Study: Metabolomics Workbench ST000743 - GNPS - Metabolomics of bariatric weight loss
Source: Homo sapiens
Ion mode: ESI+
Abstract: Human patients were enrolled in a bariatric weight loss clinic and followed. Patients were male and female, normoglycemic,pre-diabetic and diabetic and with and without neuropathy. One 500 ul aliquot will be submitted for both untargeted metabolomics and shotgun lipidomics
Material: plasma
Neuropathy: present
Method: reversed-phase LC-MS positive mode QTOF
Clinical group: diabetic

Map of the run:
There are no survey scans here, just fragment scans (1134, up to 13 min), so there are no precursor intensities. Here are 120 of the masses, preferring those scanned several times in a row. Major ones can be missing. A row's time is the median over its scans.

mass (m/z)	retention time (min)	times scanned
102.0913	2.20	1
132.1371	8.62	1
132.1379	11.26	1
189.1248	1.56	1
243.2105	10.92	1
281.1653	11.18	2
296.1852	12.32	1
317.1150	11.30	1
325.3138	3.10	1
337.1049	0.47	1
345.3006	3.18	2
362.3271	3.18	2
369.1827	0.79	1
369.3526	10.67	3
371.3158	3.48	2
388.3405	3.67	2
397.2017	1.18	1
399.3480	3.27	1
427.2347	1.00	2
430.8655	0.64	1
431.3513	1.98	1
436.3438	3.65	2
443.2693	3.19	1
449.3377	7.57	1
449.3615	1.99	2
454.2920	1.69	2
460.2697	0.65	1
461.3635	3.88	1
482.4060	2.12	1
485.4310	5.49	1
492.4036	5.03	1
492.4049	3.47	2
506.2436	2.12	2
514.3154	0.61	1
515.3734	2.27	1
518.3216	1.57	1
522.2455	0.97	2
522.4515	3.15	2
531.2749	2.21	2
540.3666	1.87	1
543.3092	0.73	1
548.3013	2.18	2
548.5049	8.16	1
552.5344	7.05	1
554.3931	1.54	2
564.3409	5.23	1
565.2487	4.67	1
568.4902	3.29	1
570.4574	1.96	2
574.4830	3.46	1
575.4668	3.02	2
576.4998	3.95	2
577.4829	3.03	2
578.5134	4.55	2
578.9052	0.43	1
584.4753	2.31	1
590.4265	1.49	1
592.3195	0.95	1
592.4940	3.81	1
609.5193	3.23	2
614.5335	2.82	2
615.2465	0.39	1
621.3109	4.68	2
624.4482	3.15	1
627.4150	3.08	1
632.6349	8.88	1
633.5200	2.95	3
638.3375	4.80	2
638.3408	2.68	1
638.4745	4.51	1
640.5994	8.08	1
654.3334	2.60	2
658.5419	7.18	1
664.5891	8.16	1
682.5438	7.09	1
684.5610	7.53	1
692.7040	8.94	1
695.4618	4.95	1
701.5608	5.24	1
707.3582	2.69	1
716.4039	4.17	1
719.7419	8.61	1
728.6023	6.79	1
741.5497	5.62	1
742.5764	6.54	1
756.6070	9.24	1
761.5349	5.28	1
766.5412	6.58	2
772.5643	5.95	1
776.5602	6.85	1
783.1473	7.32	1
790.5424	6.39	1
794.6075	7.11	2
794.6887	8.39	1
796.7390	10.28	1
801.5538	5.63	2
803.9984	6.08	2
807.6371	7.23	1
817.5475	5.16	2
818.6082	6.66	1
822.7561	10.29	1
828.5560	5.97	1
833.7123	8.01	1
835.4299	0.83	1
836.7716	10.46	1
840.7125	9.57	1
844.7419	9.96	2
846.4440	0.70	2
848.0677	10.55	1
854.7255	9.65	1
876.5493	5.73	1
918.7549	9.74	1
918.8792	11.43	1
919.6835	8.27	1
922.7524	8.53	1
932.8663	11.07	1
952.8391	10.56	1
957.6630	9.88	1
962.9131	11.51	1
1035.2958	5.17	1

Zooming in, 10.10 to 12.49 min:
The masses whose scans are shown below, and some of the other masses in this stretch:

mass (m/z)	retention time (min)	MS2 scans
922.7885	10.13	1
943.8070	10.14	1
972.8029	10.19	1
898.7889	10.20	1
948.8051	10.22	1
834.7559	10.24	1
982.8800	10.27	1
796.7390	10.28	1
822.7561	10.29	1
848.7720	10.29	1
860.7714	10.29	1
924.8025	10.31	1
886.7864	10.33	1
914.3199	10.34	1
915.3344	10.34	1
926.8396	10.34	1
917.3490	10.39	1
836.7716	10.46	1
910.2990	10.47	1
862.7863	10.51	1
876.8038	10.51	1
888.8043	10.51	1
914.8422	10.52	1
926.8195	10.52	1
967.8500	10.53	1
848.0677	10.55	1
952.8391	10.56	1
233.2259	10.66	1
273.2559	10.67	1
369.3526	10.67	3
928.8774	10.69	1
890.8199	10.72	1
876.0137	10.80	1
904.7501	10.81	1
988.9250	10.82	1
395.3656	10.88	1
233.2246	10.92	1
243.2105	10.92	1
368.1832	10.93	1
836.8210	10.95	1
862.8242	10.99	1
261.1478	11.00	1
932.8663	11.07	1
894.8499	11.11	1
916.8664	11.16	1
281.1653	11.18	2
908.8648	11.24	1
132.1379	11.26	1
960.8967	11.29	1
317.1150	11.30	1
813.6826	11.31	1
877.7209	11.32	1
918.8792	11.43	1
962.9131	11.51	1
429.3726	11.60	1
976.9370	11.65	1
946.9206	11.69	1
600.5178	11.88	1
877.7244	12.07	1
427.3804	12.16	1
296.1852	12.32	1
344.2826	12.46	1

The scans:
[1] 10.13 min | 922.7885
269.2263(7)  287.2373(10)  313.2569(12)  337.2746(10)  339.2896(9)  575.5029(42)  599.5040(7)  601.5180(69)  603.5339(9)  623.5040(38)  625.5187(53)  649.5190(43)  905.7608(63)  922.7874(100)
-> Lipid: TG 56:7 (C59H100O6, [M+NH4]+). Sum composition; the individual chains are not resolved.
Peak formulas, by exact mass:
269.2263 C20H29+
287.2373 C20H31O+
337.2746 C21H37O3+
339.2896 C21H39O3+
575.5029 C37H67O4+
599.5040 C39H67O4+
601.5180 C39H69O4+
603.5339 C39H71O4+
623.5040 C41H67O4+
625.5187 C41H69O4+
649.5190 C43H69O4+
905.7608 C59H101O6+ (loss of NH3)
922.7874 C59H104NO6+ precursor

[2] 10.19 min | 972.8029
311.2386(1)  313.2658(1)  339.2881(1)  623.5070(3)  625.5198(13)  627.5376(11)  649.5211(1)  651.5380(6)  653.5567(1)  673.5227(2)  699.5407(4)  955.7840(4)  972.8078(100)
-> The ion is C63H106NO6+. Likely class: Glycerolipids.
Peak formulas, by exact mass:
311.2386 C22H31O+
339.2881 C21H39O3+
625.5198 C41H69O4+
649.5211 C43H69O4+
673.5227 C45H69O4+
699.5407 C43H73NO6+•
972.8078 C63H106NO6+ precursor

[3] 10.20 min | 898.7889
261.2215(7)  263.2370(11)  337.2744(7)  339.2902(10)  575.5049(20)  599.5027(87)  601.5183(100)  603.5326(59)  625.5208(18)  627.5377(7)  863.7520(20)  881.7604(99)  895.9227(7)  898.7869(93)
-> Lipid: TG 54:5 (C57H100O6, [M+NH4]+).
Peak formulas, by exact mass:
261.2215 C18H29O+
263.2370 C18H31O+
337.2744 C21H37O3+
339.2902 C21H39O3+
575.5049 C37H67O4+
599.5027 C39H67O4+
601.5183 C39H69O4+
603.5326 C39H71O4+
625.5208 C41H69O4+
627.5377 C41H71O4+
863.7520 C57H99O5+ (loss of H2O + NH3)
881.7604 C57H101O6+ (loss of NH3)
898.7869 C57H104NO6+ precursor

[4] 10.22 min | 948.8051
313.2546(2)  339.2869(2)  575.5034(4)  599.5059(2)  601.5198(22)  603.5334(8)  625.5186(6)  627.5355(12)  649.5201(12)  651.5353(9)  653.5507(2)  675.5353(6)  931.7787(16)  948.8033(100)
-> Level 3: TG 58:8 | C61H102O6 | [M+NH4]+.
Peak formulas, by exact mass:
313.2546 C22H33O+
575.5034 C37H67O4+
601.5198 C39H69O4+
603.5334 C39H71O4+
625.5186 C41H69O4+
627.5355 C41H71O4+
649.5201 C43H69O4+
651.5353 C43H71O4+
653.5507 C43H73O4+
675.5353 C45H71O4+
931.7787 C61H103O6+ (loss of NH3)
948.8033 C61H106NO6+ precursor

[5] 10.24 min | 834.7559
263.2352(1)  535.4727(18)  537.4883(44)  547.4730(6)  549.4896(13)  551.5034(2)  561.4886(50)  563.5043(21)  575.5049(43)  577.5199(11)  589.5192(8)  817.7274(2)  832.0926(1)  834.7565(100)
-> triacylglycerol; TG 49:2; C52H96O6; [M+NH4]+.
Peak formulas, by exact mass:
535.4727 C34H63O4+
537.4883 C34H65O4+
547.4730 C35H63O4+
549.4896 C35H65O4+
551.5034 C35H67O4+
561.4886 C36H65O4+
563.5043 C36H67O4+
575.5049 C37H67O4+
577.5199 C37H69O4+
589.5192 C38H69O4+
817.7274 C52H97O6+ (loss of NH3)
834.7565 C52H100NO6+ precursor

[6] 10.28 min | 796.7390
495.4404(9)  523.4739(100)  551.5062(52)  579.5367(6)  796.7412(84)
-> Level 3: TG 46:0 | C49H94O6 | [M+NH4]+. Sum composition; the individual chains are not resolved.
Peak formulas, by exact mass:
495.4404 C31H59O4+
523.4739 C33H63O4+
551.5062 C35H67O4+
579.5367 C37H71O4+
796.7412 C49H98NO6+ precursor

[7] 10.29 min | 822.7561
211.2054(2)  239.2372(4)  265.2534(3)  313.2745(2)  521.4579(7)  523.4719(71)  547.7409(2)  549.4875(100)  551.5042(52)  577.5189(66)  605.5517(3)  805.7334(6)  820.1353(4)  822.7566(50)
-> Lipid: TG 48:1 (C51H96O6, [M+NH4]+). Only the total of carbons and double bonds is known.
Peak formulas, by exact mass:
521.4579 C33H61O4+
523.4719 C33H63O4+
549.4875 C35H65O4+
551.5042 C35H67O4+
577.5189 C37H69O4+
822.7566 C51H100NO6+ precursor

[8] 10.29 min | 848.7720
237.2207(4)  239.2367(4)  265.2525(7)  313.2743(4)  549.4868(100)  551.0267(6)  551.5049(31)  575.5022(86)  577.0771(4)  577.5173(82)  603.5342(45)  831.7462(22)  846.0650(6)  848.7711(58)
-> [M+NH4]+ of TG 50:2, C53H98O6 (rule-based lipid annotation).
Peak formulas, by exact mass:
237.2207 C16H29O+
239.2367 C16H31O+
265.2525 C18H33O+
313.2743 C19H37O3+
549.4868 C35H65O4+
551.5049 C35H67O4+
575.5022 C37H67O4+
577.5173 C37H69O4+
603.5342 C39H71O4+
831.7462 C53H99O6+ (loss of NH3)
848.7711 C53H102NO6+ precursor

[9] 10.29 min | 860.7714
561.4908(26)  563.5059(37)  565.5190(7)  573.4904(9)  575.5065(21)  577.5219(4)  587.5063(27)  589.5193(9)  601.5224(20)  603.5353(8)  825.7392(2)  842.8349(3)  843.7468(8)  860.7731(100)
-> Lipid: TG 51:3 (C54H98O6, [M+NH4]+). Sum composition; the individual chains are not resolved.
Peak formulas, by exact mass:
561.4908 C36H65O4+
563.5059 C36H67O4+
565.5190 C36H69O4+
573.4904 C37H65O4+
575.5065 C37H67O4+
577.5219 C37H69O4+
587.5063 C38H67O4+
589.5193 C38H69O4+
601.5224 C39H69O4+
603.5353 C39H71O4+
843.7468 C54H99O6+ (loss of NH3)
860.7731 C54H102NO6+ precursor

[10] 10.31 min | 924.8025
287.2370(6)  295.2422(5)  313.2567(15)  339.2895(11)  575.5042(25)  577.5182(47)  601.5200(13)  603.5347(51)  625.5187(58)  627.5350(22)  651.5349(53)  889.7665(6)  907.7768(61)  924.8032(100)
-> Level 3: TG 56:6 | C59H102O6 | [M+NH4]+.
Peak formulas, by exact mass:
287.2370 C20H31O+
295.2422 C22H31+
339.2895 C21H39O3+
575.5042 C37H67O4+
577.5182 C37H69O4+
601.5200 C39H69O4+
603.5347 C39H71O4+
625.5187 C41H69O4+
627.5350 C41H71O4+
651.5349 C43H71O4+
889.7665 C59H101O5+ (loss of H2O + NH3)
907.7768 C59H103O6+ (loss of NH3)
924.8032 C59H106NO6+ precursor

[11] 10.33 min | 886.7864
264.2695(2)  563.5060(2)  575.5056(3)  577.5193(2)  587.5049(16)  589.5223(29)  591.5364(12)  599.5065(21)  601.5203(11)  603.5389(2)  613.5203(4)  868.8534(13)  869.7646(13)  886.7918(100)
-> Level 3: TG 53:4 | C56H100O6 | [M+NH4]+. Sum composition; the individual chains are not resolved.
Peak formulas, by exact mass:
264.2695 C18H34N+
563.5060 C36H67O4+
575.5056 C37H67O4+
577.5193 C37H69O4+
587.5049 C38H67O4+
589.5223 C38H69O4+
591.5364 C38H71O4+
599.5065 C39H67O4+
601.5203 C39H69O4+
613.5203 C40H69O4+
869.7646 C56H101O6+ (loss of NH3)
886.7918 C56H104NO6+ precursor

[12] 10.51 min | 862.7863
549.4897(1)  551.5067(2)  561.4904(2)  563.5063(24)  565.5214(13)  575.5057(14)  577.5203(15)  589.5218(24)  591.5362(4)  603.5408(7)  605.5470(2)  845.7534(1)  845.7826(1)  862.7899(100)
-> The ion is C54H104NO6+. Likely class: Glycerolipids.
Peak formulas, by exact mass:
549.4897 C35H65O4+
551.5067 C35H67O4+
561.4904 C36H65O4+
563.5063 C36H67O4+
565.5214 C36H69O4+
575.5057 C37H67O4+
577.5203 C37H69O4+
589.5218 C38H69O4+
591.5362 C38H71O4+
862.7899 C54H104NO6+ precursor

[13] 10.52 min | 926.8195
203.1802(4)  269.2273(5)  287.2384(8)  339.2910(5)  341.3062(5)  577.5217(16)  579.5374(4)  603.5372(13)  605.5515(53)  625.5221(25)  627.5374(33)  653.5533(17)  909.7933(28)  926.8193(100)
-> The ion is C59H108NO6+. Likely class: Glycerolipids.
Peak formulas, by exact mass:
203.1802 C15H23+
269.2273 C20H29+
287.2384 C20H31O+
339.2910 C21H39O3+
341.3062 C21H41O3+
603.5372 C39H71O4+
605.5515 C39H73O4+
625.5221 C41H69O4+
627.5374 C41H71O4+
653.5533 C43H73O4+
909.7933 C59H105O6+ (loss of NH3)
926.8193 C59H108NO6+ precursor

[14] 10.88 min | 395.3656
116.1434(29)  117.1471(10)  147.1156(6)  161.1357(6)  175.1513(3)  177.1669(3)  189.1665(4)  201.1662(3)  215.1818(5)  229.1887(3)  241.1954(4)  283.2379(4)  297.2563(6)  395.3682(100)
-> Low-mass fragments fit 116.1434 C7H18N+. No formula scored well. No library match.

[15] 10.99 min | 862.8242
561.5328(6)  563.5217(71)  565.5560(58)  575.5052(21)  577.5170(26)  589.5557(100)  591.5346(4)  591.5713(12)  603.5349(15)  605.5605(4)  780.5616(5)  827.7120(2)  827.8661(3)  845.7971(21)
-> Ion formula probably C55H108NO5+.
Peak formulas, by exact mass:
565.5560 C37H73O3+
577.5170 C37H69O4+
589.5557 C39H73O3+
591.5713 C39H75O3+
845.7971 C55H105O5+ (loss of NH3)

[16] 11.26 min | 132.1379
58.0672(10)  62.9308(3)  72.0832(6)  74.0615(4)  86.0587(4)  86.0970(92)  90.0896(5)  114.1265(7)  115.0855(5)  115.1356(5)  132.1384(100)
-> Low-mass fragments fit 86.0970 C5H12N+. Commonly read as 86.0970 (leucine or isoleucine immonium), though other structures fit. Ranked ion formulas (unconfirmed): C7H18NO+, score 0.60. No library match.

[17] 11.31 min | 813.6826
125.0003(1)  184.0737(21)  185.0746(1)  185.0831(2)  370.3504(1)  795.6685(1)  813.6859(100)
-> sphingomyelin; SM 42:2;O2; C47H93N2O6P; [M+H]+. Sum composition; the individual chains are not resolved.
Peak formulas, by exact mass:
125.0003 C2H6O4P+
184.0737 C5H15NO4P+
813.6859 C47H94N2O6P+ precursor

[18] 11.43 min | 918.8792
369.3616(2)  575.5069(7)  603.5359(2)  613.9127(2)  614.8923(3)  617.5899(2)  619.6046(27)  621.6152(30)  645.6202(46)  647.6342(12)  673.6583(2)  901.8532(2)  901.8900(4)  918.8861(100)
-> Ion formula probably C59H116NO5+.
Peak formulas, by exact mass:
617.5899 C41H77O3+
619.6046 C41H79O3+
621.6152 C41H81O3+
645.6202 C43H81O3+
647.6342 C43H83O3+
901.8532 C59H113O5+ (loss of NH3)
918.8861 C59H116NO5+ precursor

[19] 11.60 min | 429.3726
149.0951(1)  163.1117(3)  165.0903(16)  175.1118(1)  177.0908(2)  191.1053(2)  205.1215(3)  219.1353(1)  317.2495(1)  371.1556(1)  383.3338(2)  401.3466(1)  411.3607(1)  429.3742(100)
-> The ion is C29H49O2+. Likely class: Prenol lipids.
Structure candidates, most likely first:
Cc1c(C)c2c(c(C)c1O)C=CC(C)(CCCC(C)CCCC(C)CCCC(C)C)O2 as [M+H]+ (0.12)
Tocopherylquinone, CC1=C(C)C(=O)C(CCC(C)(O)CCCC(C)CCCC(C)CCCC(C)C)=C(C)C1=O as [M+H-H2O]+ (0.09)
Cc1c(C)c2c(c(C)c1O)CCC(C)(CCCC(C)CCCC(C)CCCC(C)(C)O)O2 as [M+H-H2O]+ (0.04)
13-hydroxy-alpha-tocopherol, Cc1c(C)c2c(c(C)c1O)CCC(C)(CCCC(C)CCCC(C)CCCC(C)CO)O2 as [M+H-H2O]+ (0.03)
none of these (0.72)
Peak formulas, by exact mass:
163.1117 C11H15O+
165.0903 C10H13O2+
175.1118 C12H15O+
177.0908 C11H13O2+
205.1215 C13H17O2+
317.2495 C21H33O2+
411.3607 C29H47O+ (loss of H2O)
429.3742 C29H49O2+ precursor

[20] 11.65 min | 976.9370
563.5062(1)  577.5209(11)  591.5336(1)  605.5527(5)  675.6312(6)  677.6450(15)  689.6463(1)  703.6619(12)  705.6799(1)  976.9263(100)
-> Likely formula C62H118O6 ([M+NH4]+, ion C62H122NO6+). Likely class: Glycerolipids.
Peak formulas, by exact mass:
577.5209 C37H69O4+
591.5336 C38H71O4+
605.5527 C39H73O4+
675.6312 C44H83O4+
677.6450 C44H85O4+
689.6463 C45H85O4+
703.6619 C46H87O4+
705.6799 C46H89O4+
976.9263 C62H122NO6+ precursor

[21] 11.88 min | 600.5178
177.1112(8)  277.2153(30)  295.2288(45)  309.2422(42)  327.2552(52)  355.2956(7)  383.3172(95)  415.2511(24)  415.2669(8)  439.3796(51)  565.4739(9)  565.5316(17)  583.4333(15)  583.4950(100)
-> Formula only (level 4): ion C35H70NO6+; adduct uncertain.
Peak formulas, by exact mass:
277.2153 C18H29O2+
295.2288 C21H29N+•
309.2422 C19H33O3+
383.3172 C23H43O4+
439.3796 C27H51O4+
583.4950 C35H67O6+ (loss of NH3)

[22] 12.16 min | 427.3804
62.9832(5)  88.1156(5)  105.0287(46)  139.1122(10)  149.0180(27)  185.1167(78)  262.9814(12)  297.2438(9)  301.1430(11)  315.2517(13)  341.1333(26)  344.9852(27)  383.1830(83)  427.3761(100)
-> The ion is C26H51O4+.

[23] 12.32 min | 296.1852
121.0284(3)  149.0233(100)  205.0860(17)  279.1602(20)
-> [M+NH4]+ of C16H22O4; probably Dibutyl phthalate, CCCCOC(=O)c1ccccc1C(=O)OCCCC or a near isomer. Likely class: Benzene and substituted derivatives.
Structure candidates for C16H22O4 [M+NH4]+, most likely first:
Dibutyl phthalate, CCCCOC(=O)c1ccccc1C(=O)OCCCC (0.45)
Diisobutyl phthalate, CC(C)COC(=O)c1ccccc1C(=O)OCC(C)C (0.03)
none of these (0.52)
Peak formulas, by exact mass:
149.0233 C8H5O3+
279.1602 C16H23O4+ (loss of NH3)

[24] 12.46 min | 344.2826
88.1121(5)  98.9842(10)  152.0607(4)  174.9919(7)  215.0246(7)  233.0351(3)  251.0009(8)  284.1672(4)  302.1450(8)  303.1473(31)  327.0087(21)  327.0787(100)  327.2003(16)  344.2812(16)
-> The ion is C19H38NO4+. Some main peaks are unassigned, so the spectrum may be mixed.

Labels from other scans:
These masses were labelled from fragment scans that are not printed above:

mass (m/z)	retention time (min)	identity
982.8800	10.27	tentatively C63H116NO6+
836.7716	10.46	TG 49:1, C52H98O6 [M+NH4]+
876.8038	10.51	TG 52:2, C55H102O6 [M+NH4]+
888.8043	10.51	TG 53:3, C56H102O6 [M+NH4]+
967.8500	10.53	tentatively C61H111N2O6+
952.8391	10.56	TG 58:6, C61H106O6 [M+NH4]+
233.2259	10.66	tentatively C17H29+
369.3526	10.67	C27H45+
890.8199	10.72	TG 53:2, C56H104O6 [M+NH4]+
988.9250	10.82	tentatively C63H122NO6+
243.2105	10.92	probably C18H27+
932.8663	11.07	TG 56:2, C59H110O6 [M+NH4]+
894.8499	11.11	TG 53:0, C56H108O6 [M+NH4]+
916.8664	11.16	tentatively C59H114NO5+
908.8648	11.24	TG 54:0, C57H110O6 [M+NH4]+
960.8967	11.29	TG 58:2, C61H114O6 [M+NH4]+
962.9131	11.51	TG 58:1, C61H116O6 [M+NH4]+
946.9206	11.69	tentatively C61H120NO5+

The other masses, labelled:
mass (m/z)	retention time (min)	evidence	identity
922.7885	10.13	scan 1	TG 56:7, C59H100O6 [M+NH4]+
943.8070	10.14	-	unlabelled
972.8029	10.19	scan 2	C63H106NO6+
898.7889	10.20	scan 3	TG 54:5, C57H100O6 [M+NH4]+
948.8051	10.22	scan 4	TG 58:8, C61H102O6 [M+NH4]+
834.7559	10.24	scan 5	TG 49:2, C52H96O6 [M+NH4]+
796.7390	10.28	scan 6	TG 46:0, C49H94O6 [M+NH4]+
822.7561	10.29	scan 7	TG 48:1, C51H96O6 [M+NH4]+
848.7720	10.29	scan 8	TG 50:2, C53H98O6 [M+NH4]+
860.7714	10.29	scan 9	TG 51:3, C54H98O6 [M+NH4]+
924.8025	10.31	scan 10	TG 56:6, C59H102O6 [M+NH4]+
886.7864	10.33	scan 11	TG 53:4, C56H100O6 [M+NH4]+
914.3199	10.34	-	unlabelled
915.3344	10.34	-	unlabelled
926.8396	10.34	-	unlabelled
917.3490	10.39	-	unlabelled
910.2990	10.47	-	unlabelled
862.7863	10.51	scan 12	C54H104NO6+
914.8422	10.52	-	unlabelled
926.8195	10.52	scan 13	C59H108NO6+
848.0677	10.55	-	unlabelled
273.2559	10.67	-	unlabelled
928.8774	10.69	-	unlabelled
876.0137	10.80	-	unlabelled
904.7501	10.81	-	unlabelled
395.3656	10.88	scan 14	unlabelled
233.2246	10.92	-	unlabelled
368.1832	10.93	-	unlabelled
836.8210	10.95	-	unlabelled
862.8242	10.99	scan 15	tentatively C55H108NO5+
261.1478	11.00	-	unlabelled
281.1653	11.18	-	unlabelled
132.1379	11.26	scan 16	unlabelled
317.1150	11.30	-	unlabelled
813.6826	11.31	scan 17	SM 42:2;O2, C47H93N2O6P [M+H]+
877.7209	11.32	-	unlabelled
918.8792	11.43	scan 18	tentatively C59H116NO5+
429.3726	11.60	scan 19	C29H49O2+
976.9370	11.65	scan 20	probably C62H118O6 [M+NH4]+
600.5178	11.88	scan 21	C35H70NO6+
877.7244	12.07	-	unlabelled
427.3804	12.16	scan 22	probably C26H51O4+
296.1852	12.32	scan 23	likely Dibutyl phthalate or an isomer, C16H22O4 [M+NH4]+, usually a lab contaminant
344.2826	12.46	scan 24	probably C19H38NO4+ (the spectrum may be mixed)